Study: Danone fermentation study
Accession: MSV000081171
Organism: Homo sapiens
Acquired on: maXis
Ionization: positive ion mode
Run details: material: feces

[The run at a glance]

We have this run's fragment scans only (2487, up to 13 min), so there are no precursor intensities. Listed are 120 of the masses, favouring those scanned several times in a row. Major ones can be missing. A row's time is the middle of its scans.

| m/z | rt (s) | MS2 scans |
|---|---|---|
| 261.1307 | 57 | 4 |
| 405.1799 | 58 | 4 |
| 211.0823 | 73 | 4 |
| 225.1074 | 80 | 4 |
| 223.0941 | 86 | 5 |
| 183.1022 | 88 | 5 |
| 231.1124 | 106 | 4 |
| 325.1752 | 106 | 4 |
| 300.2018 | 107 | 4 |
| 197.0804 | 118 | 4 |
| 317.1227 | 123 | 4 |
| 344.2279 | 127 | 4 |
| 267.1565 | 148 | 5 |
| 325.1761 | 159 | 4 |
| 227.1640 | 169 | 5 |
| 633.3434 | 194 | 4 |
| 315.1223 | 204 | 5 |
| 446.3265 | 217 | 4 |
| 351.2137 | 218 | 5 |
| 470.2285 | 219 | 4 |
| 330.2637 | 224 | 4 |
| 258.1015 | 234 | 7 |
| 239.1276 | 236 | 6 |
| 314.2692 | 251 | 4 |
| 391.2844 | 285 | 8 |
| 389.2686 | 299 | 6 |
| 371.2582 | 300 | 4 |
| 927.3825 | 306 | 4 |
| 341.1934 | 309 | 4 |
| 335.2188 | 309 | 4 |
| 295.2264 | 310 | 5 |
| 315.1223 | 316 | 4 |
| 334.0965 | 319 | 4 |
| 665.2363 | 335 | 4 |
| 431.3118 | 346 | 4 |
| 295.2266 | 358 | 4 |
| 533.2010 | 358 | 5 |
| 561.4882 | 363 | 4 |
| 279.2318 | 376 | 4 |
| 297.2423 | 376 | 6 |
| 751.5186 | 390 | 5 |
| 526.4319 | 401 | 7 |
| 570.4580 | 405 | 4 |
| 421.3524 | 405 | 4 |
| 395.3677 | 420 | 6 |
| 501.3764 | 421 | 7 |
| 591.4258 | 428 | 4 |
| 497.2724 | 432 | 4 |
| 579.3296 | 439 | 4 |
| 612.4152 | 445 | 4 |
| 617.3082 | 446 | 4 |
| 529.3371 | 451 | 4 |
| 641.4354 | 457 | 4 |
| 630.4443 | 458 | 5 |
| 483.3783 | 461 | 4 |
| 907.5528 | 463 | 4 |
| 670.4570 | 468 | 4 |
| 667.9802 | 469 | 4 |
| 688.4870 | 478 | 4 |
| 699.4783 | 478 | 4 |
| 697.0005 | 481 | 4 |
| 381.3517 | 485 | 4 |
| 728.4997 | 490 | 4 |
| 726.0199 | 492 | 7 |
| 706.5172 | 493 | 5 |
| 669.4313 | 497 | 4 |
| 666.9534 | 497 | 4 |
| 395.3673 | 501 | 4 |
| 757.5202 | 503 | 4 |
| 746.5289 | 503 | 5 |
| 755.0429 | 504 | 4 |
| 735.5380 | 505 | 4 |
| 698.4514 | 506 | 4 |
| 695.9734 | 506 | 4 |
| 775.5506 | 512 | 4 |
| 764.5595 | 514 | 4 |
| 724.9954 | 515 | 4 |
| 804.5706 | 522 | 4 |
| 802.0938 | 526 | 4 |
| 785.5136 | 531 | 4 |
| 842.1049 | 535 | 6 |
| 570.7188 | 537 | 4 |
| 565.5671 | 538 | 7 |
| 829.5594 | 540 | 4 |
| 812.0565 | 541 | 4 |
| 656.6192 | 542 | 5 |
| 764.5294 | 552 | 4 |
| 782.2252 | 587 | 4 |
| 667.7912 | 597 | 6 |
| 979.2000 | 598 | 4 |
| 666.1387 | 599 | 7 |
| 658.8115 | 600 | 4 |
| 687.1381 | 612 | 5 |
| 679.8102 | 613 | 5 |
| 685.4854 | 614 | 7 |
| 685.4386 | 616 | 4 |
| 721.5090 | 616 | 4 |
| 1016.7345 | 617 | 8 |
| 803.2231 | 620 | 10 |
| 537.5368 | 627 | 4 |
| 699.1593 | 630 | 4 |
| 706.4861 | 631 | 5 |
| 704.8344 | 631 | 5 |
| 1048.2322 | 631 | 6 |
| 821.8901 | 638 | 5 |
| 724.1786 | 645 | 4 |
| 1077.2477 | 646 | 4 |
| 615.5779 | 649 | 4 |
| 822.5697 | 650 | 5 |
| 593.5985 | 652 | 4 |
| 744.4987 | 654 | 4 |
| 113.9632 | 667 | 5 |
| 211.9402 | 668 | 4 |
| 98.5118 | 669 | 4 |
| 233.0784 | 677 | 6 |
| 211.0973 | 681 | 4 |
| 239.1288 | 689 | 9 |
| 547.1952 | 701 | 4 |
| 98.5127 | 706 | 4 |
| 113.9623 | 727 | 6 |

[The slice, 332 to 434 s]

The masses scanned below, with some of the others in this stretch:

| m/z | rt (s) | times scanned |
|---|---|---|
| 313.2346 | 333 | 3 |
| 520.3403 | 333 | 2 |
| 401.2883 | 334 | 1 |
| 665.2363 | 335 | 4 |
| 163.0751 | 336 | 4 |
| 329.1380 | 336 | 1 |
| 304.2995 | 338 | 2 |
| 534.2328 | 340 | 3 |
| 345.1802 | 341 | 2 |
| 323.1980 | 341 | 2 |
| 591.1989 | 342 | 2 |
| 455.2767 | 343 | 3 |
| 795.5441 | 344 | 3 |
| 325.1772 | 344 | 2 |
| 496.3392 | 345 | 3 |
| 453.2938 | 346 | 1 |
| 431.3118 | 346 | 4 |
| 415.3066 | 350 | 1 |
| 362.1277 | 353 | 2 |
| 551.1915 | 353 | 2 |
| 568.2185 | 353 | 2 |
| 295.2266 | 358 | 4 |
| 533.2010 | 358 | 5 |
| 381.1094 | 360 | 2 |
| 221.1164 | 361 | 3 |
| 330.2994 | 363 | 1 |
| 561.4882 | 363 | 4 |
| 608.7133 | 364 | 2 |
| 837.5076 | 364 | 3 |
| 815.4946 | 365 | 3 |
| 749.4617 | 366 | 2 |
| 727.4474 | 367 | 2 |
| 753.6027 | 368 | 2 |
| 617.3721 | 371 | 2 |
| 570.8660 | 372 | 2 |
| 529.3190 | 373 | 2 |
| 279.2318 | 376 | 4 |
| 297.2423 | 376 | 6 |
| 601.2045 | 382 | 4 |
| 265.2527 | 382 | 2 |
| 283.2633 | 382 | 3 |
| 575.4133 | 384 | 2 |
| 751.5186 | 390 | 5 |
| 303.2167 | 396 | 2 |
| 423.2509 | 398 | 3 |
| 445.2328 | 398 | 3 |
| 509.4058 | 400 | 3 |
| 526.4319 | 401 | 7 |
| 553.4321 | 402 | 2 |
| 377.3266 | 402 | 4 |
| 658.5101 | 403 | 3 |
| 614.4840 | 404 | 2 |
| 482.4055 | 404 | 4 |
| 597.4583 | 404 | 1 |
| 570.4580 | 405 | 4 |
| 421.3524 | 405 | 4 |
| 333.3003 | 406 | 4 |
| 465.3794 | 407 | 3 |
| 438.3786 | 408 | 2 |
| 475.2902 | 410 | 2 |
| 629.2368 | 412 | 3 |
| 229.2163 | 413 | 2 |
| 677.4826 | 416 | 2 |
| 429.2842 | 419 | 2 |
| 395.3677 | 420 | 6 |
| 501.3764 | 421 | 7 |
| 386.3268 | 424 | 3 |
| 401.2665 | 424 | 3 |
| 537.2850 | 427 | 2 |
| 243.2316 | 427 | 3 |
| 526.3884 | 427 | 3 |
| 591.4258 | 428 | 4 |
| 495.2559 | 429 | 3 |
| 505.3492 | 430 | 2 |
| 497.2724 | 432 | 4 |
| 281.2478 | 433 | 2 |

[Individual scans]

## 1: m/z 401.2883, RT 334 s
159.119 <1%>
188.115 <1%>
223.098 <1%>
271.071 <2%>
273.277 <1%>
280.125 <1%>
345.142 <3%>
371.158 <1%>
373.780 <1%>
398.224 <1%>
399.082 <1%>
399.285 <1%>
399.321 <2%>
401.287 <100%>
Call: Formula: undetermined. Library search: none.

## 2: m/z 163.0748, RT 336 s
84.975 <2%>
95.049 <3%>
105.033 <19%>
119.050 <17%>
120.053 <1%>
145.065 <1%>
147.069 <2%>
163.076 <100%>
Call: C10H11O2+; most likely C10H10O2 as [M+H]+. No structure assigned. This scan alone may not settle the call.
Ranked candidates for C10H10O2 [M+H]+: 24% Benzoylacetone, CC(=O)CC(=O)c1ccccc1; 13% Allyl benzoate, C=CCOC(=O)c1ccccc1; 7% 2-(1,3-dihydro-2-benzofuran-1-yl)acetaldehyde, O=CCC1OCc2ccccc21; 56% not listed

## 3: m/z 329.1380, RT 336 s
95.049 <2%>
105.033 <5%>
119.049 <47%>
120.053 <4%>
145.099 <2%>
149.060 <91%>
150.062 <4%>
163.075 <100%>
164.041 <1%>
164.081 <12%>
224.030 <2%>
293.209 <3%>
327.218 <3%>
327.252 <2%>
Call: [M+H]+ of C19H20O5; best candidate, uncertain: 2-(2-benzoyloxyethoxy)ethyl 4-methylbenzoate, Cc1ccc(C(=O)OCCOCCOC(=O)c2ccccc2)cc1. Class: Benzene and substituted derivatives.
Ranked candidates for C19H20O5 [M+H]+: 61% 2-(2-benzoyloxyethoxy)ethyl 4-methylbenzoate, Cc1ccc(C(=O)OCCOCCOC(=O)c2ccccc2)cc1; 39% not listed

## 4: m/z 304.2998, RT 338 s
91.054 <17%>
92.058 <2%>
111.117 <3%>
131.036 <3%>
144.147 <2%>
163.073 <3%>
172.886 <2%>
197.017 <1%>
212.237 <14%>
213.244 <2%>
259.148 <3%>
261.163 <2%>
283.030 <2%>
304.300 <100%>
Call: Composition C21H38N+; not identified further. Class: Benzene and substituted derivatives.

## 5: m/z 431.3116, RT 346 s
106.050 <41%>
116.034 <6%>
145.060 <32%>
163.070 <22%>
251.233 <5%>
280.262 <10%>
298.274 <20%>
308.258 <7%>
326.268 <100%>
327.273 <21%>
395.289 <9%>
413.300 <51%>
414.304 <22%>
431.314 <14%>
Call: C22H43N2O6+; most likely C22H42N2O6 as [M+H]+. No structure assigned. Class: Carboxylic acids and derivatives.
Ranked candidates for C22H42N2O6 [M+H]+: 46% N-3-hydroxy-13-methyl-hexadecanoyl glycyl-serine, CC(C)CCCCCCCCCCCC(O)CC(=O)NCC(=O)NC(CO)C(=O)O; 4% CCCCCCCCCCCCCCC(O)CC(=O)NCC(=O)NC(CO)C(=O)O (in silico); 50% not listed

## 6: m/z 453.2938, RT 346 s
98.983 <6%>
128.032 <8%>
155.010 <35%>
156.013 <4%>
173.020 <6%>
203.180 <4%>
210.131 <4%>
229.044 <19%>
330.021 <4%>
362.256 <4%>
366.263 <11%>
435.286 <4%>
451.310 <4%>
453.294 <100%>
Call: Comes out with scan 5, and together they fit one molecule, C22H42N2O6, as [M+H]+ there and [M+Na]+ here. So this ion is probably C22H42N2NaO6+.

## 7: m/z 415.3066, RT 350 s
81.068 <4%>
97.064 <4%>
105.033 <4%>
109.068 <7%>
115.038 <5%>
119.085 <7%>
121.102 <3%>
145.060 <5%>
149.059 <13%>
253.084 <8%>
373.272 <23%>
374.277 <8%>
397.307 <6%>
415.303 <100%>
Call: Formula: undetermined. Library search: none.

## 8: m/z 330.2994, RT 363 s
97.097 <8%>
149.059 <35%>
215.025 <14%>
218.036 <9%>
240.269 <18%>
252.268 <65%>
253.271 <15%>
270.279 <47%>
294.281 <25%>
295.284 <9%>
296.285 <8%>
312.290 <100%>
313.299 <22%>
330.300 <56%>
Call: Neutral losses: C2H4O2 to 270.279. Formula candidates: C19H40NO3+, score 0.83. The first would be C19H39NO3 as [M+H]+. If C19H40NO3+: fragments: 312.290 C19H38NO2+, 252.268 C17H34N+. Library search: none.

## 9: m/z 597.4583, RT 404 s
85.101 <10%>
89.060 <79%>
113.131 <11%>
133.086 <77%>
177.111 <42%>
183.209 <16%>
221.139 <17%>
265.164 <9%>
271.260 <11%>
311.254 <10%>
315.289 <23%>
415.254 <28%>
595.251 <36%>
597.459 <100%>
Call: C31H65O10+; most likely C31H64O10 as [M+H]+. No structure assigned. Class: Organooxygen compounds.
Ranked candidates for C31H64O10 [M+H]+: 26% CCCCCCCCCCCCCOCCOCCOCCOCCOCCOCCOCCOCCOCCO; 4% CC(C)CCCCCCCCCCOCCOCCOCCOCCOCCOCCOCCOCCOCCO; 3% CCCCCCCCCCC(C)COCCOCCOCCOCCOCCOCCOCCOCCOCCO; 67% not listed

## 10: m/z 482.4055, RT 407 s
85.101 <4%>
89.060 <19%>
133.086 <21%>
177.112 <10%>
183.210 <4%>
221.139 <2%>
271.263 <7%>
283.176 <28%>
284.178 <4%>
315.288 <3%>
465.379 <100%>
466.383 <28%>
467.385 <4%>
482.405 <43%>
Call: C25H56NO7+; most likely C25H52O7 as [M+NH4]+. No structure assigned.

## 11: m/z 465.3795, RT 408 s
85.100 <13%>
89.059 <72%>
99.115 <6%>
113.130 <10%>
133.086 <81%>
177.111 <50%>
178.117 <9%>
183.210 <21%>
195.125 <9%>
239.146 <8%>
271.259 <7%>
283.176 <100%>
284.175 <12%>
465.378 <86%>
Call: Comes out with scan 10, and together they fit one molecule, C25H52O7, as [M+NH4]+ there and [M+H]+ here. The ion is then C25H53O7+.
Ranked candidates for C25H52O7 [M+H]+: 27% CCCCCCCCCCCCCOCCOCCOCCOCCOCCOCCO; 4% CC(C)CCCCCCCCCCOCCOCCOCCOCCOCCOCCO; 69% not listed

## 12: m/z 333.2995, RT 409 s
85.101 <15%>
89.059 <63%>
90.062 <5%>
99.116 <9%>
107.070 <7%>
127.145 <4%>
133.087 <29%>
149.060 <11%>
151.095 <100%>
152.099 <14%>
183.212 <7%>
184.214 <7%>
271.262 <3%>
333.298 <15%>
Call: Peaks explained: 151.095 C6H15O4+, 99.116 C7H15+, 85.101 C6H13+. [M+H]+ of C19H40O4; a weak lead is 2-[2-(2-tridecoxyethoxy)ethoxy]ethanol, CCCCCCCCCCCCCOCCOCCOCCO or something close to it. Class: Organooxygen compounds.
Ranked candidates for C19H40O4 [M+H]+: 41% 2-[2-(2-tridecoxyethoxy)ethoxy]ethanol, CCCCCCCCCCCCCOCCOCCOCCO; 59% not listed

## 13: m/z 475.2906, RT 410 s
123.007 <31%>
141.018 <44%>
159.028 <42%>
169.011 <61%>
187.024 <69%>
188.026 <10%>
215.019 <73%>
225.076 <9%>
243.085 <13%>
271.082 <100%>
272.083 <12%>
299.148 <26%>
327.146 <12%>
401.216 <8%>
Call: Assigned product ions: 215.019 C8H7O7+, 159.028 C6H7O5+, 141.018 C6H5O4+. C24H43O9+; most likely C24H42O9 as [M+H]+. No structure assigned.

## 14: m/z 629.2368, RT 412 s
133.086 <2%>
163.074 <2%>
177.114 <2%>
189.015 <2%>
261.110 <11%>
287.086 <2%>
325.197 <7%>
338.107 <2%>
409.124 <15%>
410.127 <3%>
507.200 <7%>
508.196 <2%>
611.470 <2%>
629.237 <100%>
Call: Best ion formula, uncertain: C34H38NaO10+.

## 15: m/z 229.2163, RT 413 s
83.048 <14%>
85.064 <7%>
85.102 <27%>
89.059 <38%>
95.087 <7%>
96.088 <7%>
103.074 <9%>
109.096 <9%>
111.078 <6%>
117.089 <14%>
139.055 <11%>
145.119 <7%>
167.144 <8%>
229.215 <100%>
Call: Peaks explained: 85.102 C6H13+, 83.048 C5H7O+. C14H29O2+; most likely C14H28O2 as [M+H]+. No structure assigned.

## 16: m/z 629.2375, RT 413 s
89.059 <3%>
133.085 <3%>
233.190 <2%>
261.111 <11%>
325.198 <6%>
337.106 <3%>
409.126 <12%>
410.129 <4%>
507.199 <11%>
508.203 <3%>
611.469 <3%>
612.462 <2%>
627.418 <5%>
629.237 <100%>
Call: Fragments: 507.199 C29H31O8+, 409.126 C21H22NaO7+, 337.106 C20H17O5+, 261.111 C15H17O4+. Best ion formula, uncertain: C34H38NaO10+.

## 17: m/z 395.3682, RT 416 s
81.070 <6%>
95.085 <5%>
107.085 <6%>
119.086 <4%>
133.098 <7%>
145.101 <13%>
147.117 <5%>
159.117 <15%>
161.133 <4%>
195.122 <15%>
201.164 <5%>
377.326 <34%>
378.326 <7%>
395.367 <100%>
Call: Best ion formula, uncertain: C29H47+. This scan alone may not settle the call.

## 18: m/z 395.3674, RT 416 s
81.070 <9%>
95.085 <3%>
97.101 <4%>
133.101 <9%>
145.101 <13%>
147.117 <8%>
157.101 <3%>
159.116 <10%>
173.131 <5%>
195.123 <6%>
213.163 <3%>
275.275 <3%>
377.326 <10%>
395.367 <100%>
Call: Best ion formula, uncertain: C29H47+. This scan alone may not settle the call.

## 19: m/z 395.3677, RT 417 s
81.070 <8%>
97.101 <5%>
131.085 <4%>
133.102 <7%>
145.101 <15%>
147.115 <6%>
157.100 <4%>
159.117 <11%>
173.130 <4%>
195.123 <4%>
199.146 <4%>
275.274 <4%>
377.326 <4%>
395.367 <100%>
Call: Best ion formula, uncertain: C29H47+. Class: Steroids and steroid derivatives.
Ranked candidates: 19% Ikshusterol, CCC(CCC(C)C1CCC2C3C(O)C=C4CC(O)CCC4(C)C3CCC12C)C(C)C as [M+H-2H2O]+; 4% Stigmast-4-ene-3,6-diol, CCC(CCC(C)C1CCC2C3CC(O)C4=CC(O)CCC4(C)C3CCC12C)C(C)C as [M+H-2H2O]+; 4% CCC(CCC(C)C1CCC2C3C=CC4=CC=CCC4(C)C3CCC12C)C(C)C as [M+H]+; 73% not listed

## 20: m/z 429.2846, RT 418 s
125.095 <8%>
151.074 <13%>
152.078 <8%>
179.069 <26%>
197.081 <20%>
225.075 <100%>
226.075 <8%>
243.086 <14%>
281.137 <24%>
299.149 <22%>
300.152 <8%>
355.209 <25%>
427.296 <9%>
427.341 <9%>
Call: C23H41O7+; most likely C23H40O7 as [M+H]+. No structure assigned. This scan alone may not settle the call.

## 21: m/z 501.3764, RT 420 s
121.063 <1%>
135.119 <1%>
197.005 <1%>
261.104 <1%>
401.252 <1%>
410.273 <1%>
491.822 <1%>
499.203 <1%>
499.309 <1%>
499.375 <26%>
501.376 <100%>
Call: Best ion formula, uncertain: C26H54NaO7+. This ion alone may not settle the call.

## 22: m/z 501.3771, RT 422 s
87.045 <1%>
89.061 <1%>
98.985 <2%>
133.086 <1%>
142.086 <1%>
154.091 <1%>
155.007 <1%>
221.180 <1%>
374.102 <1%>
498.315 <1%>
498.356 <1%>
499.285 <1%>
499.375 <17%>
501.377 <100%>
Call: Best ion formula, uncertain: C26H54NaO7+. This ion alone may not settle the call.

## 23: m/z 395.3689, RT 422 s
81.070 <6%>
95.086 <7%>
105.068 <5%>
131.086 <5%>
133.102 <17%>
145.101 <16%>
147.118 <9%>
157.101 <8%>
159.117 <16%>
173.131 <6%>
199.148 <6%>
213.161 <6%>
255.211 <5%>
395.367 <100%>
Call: Peaks explained: 199.148 C15H19+, 159.117 C12H15+, 157.101 C12H13+, 145.101 C11H13+, 95.086 C7H11+, 81.070 C6H9+. Best ion formula, uncertain: C29H47+. Class: Steroids and steroid derivatives.
Ranked candidates: 19% Ikshusterol, CCC(CCC(C)C1CCC2C3C(O)C=C4CC(O)CCC4(C)C3CCC12C)C(C)C as [M+H-2H2O]+; 4% Stigmast-4-ene-3,6-diol, CCC(CCC(C)C1CCC2C3CC(O)C4=CC(O)CCC4(C)C3CCC12C)C(C)C as [M+H-2H2O]+; 4% CCC(CCC(C)C1CCC2C3C=CC4=CC=CCC4(C)C3CCC12C)C(C)C as [M+H]+; 73% not listed

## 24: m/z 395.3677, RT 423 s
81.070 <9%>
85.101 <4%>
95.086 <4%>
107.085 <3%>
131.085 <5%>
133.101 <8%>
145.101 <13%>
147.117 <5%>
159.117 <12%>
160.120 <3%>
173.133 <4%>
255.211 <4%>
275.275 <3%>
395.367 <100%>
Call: Best ion formula, uncertain: C29H47+. Class: Steroids and steroid derivatives.
Ranked candidates: 19% Ikshusterol, CCC(CCC(C)C1CCC2C3C(O)C=C4CC(O)CCC4(C)C3CCC12C)C(C)C as [M+H-2H2O]+; 4% Stigmast-4-ene-3,6-diol, CCC(CCC(C)C1CCC2C3CC(O)C4=CC(O)CCC4(C)C3CCC12C)C(C)C as [M+H-2H2O]+; 4% CCC(CCC(C)C1CCC2C3C=CC4=CC=CCC4(C)C3CCC12C)C(C)C as [M+H]+; 73% not listed

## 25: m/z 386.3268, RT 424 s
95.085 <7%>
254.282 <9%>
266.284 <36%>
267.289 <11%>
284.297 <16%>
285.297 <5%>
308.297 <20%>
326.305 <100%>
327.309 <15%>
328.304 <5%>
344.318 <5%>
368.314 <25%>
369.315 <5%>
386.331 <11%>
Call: Neutral losses: C2H4O2 to 326.305. Fragments with one fitting formula: 95.085 C7H11+. Formula candidates: C22H44NO4+, score 0.93. The first would be C22H43NO4 as [M+H]+. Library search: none.

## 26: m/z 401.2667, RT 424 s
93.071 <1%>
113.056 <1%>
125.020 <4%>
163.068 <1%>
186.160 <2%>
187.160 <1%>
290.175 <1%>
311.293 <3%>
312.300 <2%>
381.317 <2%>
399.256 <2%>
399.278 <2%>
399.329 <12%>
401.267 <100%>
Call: Composition C23H38NaO4+; not identified further. This ion alone may not settle the call.

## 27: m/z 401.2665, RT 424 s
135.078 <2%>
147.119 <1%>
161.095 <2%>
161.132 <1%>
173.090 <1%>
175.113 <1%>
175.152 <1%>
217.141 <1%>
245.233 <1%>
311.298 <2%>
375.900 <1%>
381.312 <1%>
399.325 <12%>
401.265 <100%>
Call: Best ion formula, uncertain: C23H38NaO4+. This ion alone may not settle the call.

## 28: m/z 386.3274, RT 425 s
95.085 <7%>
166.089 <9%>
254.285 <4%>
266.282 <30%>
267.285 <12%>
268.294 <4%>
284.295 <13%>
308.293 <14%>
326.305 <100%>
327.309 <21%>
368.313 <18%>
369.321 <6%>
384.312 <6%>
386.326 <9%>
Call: Neutral losses: C2H4O2 to 326.305. Fragments with one fitting formula: 95.085 C7H11+. Formula: undetermined. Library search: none.

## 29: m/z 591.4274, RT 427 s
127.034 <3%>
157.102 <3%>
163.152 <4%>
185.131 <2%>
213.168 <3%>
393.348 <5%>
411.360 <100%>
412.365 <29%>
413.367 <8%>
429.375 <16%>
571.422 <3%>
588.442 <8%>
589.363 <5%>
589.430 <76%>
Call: Neutral losses: C6H10O5 to 429.375. Best ion formula, uncertain: C35H59O7+. This scan alone may not settle the call.

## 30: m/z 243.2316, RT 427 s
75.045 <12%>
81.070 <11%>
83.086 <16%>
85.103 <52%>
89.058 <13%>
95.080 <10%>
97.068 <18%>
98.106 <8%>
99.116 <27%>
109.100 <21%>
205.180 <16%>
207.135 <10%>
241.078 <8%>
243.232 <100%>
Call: Fragments: 109.100 C8H13+, 99.116 C7H15+, 83.086 C6H11+, 81.070 C6H9+. C15H31O2+; most likely C15H30O2 as [M+H]+. No structure assigned.

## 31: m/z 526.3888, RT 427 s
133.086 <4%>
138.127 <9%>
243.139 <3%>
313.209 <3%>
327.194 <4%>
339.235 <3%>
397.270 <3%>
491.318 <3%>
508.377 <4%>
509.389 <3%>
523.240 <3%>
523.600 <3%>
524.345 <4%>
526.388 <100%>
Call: Neutral losses: H2O to 508.377. Best ion formula, uncertain: C33H52NO4+.

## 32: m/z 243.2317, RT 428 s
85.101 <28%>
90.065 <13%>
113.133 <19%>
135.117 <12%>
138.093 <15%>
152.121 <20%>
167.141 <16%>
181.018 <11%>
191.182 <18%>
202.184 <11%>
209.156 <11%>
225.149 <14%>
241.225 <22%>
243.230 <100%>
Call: Fragments: 113.133 C8H17+, 85.101 C6H13+. Best ion formula, uncertain: C15H31O2+.

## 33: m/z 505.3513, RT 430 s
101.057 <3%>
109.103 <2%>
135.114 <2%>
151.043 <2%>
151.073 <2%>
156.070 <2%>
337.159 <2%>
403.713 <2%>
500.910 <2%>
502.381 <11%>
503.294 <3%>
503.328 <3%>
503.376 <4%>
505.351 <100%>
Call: Best ion formula, uncertain: C30H49O6+. This scan alone may not settle the call.

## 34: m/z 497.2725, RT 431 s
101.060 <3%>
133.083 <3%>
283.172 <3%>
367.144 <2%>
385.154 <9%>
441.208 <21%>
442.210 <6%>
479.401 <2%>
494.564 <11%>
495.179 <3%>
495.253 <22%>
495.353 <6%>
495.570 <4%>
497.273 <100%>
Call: Formula: undetermined. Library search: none.

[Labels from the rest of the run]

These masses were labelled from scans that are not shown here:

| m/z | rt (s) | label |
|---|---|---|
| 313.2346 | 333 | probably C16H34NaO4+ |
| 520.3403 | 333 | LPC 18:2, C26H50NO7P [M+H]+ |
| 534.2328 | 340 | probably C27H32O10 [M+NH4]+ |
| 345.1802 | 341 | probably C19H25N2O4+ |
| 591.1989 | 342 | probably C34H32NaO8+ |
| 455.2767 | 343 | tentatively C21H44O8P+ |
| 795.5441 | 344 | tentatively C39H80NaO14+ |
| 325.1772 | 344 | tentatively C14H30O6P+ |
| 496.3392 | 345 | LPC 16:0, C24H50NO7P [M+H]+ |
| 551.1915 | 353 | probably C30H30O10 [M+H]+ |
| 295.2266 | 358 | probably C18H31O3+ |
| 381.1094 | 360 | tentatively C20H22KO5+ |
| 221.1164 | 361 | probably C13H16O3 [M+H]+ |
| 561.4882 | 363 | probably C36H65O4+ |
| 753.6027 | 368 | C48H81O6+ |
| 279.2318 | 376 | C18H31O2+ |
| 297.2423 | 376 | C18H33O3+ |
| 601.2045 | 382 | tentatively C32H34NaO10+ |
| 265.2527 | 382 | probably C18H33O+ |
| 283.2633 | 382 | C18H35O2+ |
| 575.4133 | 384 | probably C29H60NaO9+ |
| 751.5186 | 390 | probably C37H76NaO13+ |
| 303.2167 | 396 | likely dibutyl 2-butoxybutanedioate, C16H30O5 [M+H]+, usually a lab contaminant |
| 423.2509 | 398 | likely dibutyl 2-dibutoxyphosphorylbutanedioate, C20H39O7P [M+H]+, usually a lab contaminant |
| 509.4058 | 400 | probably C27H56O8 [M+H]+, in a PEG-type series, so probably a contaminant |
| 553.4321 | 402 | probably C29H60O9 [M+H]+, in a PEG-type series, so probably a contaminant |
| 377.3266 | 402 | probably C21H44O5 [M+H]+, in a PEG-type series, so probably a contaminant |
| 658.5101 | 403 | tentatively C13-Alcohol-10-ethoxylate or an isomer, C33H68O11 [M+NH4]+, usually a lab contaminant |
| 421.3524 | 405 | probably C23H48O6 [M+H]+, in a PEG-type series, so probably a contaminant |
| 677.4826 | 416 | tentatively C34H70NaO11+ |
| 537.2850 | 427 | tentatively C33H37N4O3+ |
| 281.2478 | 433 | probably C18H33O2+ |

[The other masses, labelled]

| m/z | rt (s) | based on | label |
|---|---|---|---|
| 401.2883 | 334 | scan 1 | not assigned |
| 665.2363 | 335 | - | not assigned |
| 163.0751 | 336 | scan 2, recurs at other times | probably C10H10O2 [M+H]+ (perhaps background, or a peak's tail) |
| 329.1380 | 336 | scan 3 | tentatively 2-(2-benzoyloxyethoxy)ethyl 4-methylbenzoate, C19H20O5 [M+H]+, usually a lab contaminant |
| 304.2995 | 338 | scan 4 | C21H38N+ |
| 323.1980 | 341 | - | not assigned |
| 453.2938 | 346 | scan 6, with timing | probably [M+Na]+ of the molecule that gives 431.3118 (C22H42N2O6) |
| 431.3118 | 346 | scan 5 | probably C22H42N2O6 [M+H]+ |
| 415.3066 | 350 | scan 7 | not assigned |
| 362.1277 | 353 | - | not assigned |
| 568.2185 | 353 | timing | probably [M+NH4]+ of the molecule that gives 551.1915 (C30H30O10) |
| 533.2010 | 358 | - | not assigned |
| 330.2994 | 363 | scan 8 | not assigned |
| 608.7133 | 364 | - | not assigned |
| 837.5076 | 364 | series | likely a PEG-type polymer or detergent, one of a series with steps of C2H4O |
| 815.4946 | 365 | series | likely a PEG-type polymer or detergent, one of a series with steps of C2H4O |
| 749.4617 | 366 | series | likely a PEG-type polymer or detergent, one of a series with steps of C2H4O |
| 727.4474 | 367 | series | likely a PEG-type polymer or detergent, one of a series with steps of C2H4O |
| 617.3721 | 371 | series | likely a PEG-type polymer or detergent, one of a series with steps of C2H4O |
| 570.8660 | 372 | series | likely a PEG-type polymer or detergent, one of a series with steps of C2H4O |
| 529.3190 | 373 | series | likely a PEG-type polymer or detergent, one of a series with steps of C2H4O |
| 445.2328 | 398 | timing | probably [M+Na]+ of the molecule that gives 423.2509 (likely dibutyl 2-dibutoxyphosphorylbutanedioate), usually a lab contaminant |
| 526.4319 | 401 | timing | probably [M+NH4]+ of the molecule that gives 509.4058 (C27H56O8), in a PEG-type series, so probably a contaminant |
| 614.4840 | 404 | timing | probably [M+NH4]+ of the molecule that gives 597.4583 (C31H64O10), in a PEG-type series, so probably a contaminant |
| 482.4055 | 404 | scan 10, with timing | probably [M+NH4]+ of the molecule that gives 465.3794 (C25H52O7), in a PEG-type series, so probably a contaminant |
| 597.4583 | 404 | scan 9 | probably C31H64O10 [M+H]+, in a PEG-type series, so probably a contaminant |
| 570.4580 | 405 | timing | probably [M+NH4]+ of the molecule that gives 553.4321 (C29H60O9), in a PEG-type series, so probably a contaminant |
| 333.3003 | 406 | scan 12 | tentatively 2-[2-(2-tridecoxyethoxy)ethoxy]ethanol or an isomer, C19H40O4 [M+H]+, usually a lab contaminant |
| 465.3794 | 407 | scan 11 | probably C25H52O7 [M+H]+, in a PEG-type series, so probably a contaminant |
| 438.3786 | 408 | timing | probably [M+NH4]+ of the molecule that gives 421.3524 (C23H48O6), in a PEG-type series, so probably a contaminant |
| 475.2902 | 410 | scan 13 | probably C24H42O9 [M+H]+ |
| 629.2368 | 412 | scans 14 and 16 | tentatively C34H38NaO10+ |
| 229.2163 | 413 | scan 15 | probably C14H28O2 [M+H]+ |
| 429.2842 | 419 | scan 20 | probably C23H40O7 [M+H]+ |
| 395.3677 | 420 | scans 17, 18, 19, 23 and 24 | tentatively C29H47+ |
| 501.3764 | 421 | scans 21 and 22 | tentatively C26H54NaO7+ |
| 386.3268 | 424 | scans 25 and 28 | not assigned |
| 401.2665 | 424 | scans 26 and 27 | probably C23H38NaO4+ |
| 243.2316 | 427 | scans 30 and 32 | probably C15H30O2 [M+H]+ |
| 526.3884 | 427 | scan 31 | tentatively C33H52NO4+ |
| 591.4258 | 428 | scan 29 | tentatively C35H59O7+ |
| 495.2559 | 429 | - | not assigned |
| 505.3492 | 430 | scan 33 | tentatively C30H49O6+ |
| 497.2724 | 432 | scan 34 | not assigned |

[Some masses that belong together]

- At 346 s, 2 masses probably come from one molecule, C22H42N2O6: 431.3118 [M+H]+ and 453.2938 [M+Na]+.
- At 353 s, 2 masses probably come from one molecule, C30H30O10: 551.1915 [M+H]+ and 568.2185 [M+NH4]+.
- At 398 s, 2 masses probably come from one molecule, likely dibutyl 2-dibutoxyphosphorylbutanedioate (C20H39O7P), usually a lab contaminant: 423.2509 [M+H]+ and 445.2328 [M+Na]+.
- At 400 s, 2 masses probably come from one molecule, C27H56O8, in a PEG-type series, so probably a contaminant: 509.4058 [M+H]+ and 526.4319 [M+NH4]+.
- At 402 s, 2 masses probably come from one molecule, C29H60O9, in a PEG-type series, so probably a contaminant: 553.4321 [M+H]+ and 570.4580 [M+NH4]+.
- At 404 s, 2 masses probably come from one molecule, C31H64O10, in a PEG-type series, so probably a contaminant: 597.4583 [M+H]+ and 614.4840 [M+NH4]+.
- At 405 s, 2 masses probably come from one molecule, C23H48O6, in a PEG-type series, so probably a contaminant: 421.3524 [M+H]+ and 438.3786 [M+NH4]+.
- At 407 s, 2 masses probably come from one molecule, C25H52O7, in a PEG-type series, so probably a contaminant: 465.3794 [M+H]+ and 482.4055 [M+NH4]+.